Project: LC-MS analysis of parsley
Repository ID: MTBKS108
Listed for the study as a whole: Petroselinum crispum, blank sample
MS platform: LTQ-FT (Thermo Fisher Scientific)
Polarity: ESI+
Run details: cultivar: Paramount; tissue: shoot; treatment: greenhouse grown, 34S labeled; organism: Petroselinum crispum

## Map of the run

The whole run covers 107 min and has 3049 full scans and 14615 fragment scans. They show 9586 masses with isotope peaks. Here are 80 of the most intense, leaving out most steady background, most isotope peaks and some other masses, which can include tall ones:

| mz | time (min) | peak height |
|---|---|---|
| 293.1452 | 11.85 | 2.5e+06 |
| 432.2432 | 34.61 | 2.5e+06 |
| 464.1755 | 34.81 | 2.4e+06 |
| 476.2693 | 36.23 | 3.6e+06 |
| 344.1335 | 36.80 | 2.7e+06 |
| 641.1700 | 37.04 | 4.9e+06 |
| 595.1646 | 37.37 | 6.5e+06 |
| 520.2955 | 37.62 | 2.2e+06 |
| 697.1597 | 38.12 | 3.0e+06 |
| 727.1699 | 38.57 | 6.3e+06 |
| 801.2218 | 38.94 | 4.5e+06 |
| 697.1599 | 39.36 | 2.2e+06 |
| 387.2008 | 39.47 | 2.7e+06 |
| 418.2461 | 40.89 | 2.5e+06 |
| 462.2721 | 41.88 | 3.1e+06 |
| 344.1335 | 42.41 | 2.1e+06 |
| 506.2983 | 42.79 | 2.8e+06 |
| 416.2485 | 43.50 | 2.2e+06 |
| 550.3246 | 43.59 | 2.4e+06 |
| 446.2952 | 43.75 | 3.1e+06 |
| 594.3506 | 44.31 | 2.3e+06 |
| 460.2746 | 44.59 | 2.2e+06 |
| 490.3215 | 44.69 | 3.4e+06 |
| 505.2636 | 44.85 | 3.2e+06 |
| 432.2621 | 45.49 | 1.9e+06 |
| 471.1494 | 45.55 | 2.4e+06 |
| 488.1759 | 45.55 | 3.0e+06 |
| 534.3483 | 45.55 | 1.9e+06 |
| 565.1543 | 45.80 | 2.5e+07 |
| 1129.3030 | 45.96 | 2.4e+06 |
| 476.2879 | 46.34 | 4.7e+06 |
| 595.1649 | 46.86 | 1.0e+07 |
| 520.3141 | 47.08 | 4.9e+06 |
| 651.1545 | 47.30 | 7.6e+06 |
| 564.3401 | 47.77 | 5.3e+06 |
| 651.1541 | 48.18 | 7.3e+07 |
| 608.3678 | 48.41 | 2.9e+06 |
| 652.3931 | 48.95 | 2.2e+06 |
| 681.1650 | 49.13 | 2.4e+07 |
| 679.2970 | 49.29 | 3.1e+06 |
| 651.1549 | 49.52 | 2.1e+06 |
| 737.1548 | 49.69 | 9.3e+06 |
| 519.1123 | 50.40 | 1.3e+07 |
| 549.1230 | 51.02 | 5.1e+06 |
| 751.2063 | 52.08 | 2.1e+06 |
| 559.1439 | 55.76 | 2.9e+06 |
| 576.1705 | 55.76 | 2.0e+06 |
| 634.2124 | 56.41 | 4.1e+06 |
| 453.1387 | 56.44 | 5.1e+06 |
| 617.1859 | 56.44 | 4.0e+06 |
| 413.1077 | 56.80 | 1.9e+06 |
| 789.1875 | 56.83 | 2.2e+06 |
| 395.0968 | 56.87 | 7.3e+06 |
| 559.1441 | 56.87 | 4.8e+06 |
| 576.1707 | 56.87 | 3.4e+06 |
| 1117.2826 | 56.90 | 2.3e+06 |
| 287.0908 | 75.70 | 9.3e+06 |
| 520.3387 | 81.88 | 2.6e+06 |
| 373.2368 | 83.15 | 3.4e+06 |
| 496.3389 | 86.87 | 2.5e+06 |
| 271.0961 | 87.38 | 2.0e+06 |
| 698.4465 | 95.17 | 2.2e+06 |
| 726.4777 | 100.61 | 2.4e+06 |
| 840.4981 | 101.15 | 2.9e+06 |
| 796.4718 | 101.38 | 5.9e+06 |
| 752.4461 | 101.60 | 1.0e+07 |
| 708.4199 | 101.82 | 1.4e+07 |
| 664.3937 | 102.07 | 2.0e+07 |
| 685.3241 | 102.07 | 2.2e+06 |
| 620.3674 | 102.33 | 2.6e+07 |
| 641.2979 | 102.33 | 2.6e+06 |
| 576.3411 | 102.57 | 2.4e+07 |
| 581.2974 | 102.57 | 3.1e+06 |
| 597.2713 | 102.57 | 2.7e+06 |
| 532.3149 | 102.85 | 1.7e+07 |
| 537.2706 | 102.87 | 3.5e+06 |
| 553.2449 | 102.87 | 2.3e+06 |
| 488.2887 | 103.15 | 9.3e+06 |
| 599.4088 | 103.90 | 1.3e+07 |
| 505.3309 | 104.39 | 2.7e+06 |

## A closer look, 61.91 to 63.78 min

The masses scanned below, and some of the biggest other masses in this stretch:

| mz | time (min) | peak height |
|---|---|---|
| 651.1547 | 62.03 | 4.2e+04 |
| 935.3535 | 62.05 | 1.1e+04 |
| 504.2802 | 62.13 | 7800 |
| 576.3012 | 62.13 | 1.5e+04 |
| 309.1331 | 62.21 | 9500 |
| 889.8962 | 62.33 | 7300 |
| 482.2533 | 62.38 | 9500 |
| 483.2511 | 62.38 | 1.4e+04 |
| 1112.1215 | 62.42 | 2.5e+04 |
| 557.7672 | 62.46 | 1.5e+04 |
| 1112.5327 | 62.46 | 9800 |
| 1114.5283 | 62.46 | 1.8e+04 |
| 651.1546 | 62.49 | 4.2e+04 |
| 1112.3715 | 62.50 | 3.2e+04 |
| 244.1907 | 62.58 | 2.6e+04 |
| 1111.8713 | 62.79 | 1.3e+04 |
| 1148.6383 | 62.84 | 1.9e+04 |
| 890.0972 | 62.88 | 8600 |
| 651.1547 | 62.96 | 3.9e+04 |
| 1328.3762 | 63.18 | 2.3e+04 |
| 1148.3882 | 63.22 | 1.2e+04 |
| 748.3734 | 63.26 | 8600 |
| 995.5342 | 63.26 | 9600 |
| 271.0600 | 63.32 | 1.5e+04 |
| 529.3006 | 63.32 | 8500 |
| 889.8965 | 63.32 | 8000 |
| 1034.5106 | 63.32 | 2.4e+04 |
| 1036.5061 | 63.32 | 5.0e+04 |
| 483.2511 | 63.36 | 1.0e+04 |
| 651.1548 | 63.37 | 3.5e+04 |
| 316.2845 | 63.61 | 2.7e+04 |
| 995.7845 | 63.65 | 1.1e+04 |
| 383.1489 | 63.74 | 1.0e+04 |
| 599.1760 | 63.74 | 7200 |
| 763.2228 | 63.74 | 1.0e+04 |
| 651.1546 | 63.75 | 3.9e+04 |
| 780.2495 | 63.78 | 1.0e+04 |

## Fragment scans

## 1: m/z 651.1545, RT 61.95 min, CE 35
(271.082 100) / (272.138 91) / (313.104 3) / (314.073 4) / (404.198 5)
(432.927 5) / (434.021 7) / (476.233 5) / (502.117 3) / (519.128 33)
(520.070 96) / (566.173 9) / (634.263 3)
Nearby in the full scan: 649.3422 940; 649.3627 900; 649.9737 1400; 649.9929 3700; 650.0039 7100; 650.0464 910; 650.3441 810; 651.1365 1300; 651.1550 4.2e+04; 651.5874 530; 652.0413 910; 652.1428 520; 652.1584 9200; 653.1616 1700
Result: Ion formula C29H31O17+; adduct and structure open. A better scan would help confirm this. (p = 0.98).
Fragment ions: 271.082: C12H15O7+; 519.128: C28H23O10+; 520.070: C19H20O17+•

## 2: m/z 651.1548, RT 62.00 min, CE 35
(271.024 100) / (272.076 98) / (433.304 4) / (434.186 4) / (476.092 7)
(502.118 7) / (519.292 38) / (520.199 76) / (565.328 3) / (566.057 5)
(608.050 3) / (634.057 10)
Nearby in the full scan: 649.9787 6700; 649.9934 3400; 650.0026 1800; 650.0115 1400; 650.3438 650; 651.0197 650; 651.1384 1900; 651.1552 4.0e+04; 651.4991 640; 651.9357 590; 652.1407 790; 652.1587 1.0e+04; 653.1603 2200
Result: Ion formula C29H31O17+; adduct and structure open. A better scan would help confirm this.

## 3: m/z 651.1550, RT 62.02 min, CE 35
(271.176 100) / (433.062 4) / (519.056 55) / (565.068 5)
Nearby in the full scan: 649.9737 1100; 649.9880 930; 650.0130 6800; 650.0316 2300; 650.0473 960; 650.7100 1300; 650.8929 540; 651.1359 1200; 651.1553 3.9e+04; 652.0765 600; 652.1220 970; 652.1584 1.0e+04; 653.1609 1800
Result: Ion formula C29H31O17+; adduct and structure open. A better scan would help confirm this. Much of the strong signal is not assigned to this ion.

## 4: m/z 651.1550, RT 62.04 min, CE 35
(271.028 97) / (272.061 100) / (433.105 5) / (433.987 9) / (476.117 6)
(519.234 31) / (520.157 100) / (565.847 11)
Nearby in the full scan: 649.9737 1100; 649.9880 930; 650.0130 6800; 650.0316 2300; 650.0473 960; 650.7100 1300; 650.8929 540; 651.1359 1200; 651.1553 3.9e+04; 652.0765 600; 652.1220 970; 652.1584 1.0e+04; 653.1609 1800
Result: Ion formula C29H31O17+; adduct and structure open. A better scan would help confirm this. (p = 0.98).
Fragment ions: 520.157: C25H28O12+•

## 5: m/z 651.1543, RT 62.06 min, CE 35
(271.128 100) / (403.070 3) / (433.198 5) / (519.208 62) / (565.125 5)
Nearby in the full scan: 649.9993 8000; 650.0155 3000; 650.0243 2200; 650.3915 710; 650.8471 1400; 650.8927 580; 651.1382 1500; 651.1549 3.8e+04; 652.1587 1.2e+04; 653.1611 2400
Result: Ion formula C29H31O17+; adduct and structure open. A better scan would help confirm this. Much of the strong signal is not assigned to this ion.

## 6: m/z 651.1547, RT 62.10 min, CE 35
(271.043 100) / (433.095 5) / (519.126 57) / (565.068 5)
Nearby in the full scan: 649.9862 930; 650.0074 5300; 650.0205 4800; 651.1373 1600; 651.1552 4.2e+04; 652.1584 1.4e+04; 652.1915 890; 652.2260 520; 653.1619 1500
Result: Ion formula C29H31O17+; adduct and structure open. A better scan would help confirm this.

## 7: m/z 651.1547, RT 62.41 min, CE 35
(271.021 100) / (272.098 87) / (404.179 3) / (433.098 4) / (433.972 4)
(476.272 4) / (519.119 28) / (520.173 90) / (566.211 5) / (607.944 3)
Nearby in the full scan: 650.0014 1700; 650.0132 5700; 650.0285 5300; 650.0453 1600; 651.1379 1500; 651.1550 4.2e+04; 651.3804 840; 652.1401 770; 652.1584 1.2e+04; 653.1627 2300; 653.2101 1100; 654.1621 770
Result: Ion formula C29H31O17+; adduct and structure open. A better scan would help confirm this. Much of the strong signal is not assigned to this ion.

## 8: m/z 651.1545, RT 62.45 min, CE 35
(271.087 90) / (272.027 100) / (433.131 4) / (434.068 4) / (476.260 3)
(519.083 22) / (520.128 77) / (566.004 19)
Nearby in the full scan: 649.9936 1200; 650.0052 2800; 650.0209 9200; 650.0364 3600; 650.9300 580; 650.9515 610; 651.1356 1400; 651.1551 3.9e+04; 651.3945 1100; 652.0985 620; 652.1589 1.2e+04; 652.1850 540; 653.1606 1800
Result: Ion formula C29H31O17+; adduct and structure open. A better scan would help confirm this. Much of the strong signal is not assigned to this ion.

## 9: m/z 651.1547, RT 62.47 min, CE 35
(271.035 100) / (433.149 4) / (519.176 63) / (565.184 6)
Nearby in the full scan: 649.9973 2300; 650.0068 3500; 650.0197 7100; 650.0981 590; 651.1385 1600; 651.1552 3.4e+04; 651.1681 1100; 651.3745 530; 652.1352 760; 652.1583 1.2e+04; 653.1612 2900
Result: Ion formula C29H31O17+; adduct and structure open. A better scan would help confirm this. Much of the strong signal is not assigned to this ion.

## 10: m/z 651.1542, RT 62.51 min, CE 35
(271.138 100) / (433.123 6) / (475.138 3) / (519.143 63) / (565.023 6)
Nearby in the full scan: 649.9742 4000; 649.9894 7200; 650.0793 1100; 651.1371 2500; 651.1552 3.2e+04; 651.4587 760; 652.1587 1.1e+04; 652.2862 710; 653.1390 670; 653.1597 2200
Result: Ion formula C29H31O17+; adduct and structure open. A better scan would help confirm this.

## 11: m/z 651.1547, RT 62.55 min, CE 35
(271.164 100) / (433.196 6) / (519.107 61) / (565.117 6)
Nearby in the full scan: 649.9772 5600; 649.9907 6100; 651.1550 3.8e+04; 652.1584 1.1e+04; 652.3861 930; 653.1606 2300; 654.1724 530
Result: Ion formula C29H31O17+; adduct and structure open. A better scan would help confirm this. Much of the strong signal is not assigned to this ion.

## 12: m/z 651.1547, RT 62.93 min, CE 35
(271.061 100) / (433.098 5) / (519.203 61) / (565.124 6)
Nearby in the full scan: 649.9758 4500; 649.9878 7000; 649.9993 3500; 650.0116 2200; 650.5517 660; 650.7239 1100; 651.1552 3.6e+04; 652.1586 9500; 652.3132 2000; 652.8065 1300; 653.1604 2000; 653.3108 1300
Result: Ion C29H31O17+, likely [M+H]+ of C29H30O17; structure open. A better scan would help confirm this. (p = 0.77).
Fragment ions: 271.061: C15H11O5+; 433.098: C17H21O13+

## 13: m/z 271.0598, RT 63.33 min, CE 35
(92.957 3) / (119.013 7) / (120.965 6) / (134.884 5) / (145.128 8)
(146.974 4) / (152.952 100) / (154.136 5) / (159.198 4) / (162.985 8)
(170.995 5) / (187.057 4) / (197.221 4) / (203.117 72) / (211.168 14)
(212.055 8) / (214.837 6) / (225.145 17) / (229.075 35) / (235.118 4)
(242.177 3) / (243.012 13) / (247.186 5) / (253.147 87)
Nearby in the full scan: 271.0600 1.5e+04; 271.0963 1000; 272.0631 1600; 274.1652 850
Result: Tentative composition C15H11O5+. A better scan would help confirm this. Much of the strong signal is not assigned to this ion.

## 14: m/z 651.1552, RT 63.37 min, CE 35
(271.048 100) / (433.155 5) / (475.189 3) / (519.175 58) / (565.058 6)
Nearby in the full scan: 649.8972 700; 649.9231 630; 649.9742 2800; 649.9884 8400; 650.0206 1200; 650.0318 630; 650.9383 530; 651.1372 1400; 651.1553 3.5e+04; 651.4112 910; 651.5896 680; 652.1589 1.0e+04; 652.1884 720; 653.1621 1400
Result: Ion formula C29H31O17+; adduct and structure open. A better scan would help confirm this. Much of the strong signal is not assigned to this ion.

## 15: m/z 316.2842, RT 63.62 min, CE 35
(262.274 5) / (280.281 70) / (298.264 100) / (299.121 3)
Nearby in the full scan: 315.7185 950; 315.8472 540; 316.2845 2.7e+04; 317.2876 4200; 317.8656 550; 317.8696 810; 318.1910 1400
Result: Tentative composition C18H38NO3+. A better scan would help confirm this. Much of the strong signal is not assigned to this ion.

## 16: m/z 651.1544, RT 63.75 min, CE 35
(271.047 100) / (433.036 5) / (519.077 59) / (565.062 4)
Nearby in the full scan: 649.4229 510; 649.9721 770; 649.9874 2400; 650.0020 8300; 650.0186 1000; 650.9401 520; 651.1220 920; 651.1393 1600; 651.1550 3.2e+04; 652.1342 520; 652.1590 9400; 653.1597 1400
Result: Ion formula C29H31O17+; adduct and structure open. A better scan would help confirm this.

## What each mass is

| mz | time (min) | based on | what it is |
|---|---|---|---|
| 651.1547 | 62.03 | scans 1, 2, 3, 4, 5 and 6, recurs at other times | probably C29H31O17+ (perhaps background, or a peak's tail) |
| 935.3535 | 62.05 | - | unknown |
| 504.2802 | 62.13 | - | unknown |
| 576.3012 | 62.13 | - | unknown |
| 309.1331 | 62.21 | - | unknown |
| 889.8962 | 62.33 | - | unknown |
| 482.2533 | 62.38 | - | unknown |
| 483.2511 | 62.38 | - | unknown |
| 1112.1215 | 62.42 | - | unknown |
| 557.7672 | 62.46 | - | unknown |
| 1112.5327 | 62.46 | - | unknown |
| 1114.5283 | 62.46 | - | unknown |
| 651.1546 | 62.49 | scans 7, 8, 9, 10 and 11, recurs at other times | probably C29H31O17+ (the spectrum may be mixed) (perhaps background, or a peak's tail) |
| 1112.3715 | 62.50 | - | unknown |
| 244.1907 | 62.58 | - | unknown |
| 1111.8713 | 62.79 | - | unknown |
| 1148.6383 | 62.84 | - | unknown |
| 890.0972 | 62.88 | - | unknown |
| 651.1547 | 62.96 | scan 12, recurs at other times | probably C29H30O17 [M+H]+ (perhaps background, or a peak's tail) |
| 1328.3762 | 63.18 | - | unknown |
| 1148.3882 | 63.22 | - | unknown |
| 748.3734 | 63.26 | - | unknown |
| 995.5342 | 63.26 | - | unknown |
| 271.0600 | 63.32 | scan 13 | tentatively C15H11O5+ (the spectrum may be mixed) |
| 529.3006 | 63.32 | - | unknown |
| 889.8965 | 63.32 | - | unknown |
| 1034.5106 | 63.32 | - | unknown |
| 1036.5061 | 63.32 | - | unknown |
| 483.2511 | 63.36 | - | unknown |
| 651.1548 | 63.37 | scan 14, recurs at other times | probably C29H31O17+ (the spectrum may be mixed) (perhaps background, or a peak's tail) |
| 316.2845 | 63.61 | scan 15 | tentatively C18H38NO3+ (the spectrum may be mixed) |
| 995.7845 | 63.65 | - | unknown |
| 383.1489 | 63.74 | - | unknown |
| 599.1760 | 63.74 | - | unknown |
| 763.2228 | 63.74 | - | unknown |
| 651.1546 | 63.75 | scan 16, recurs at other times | probably C29H31O17+ (perhaps background, or a peak's tail) |
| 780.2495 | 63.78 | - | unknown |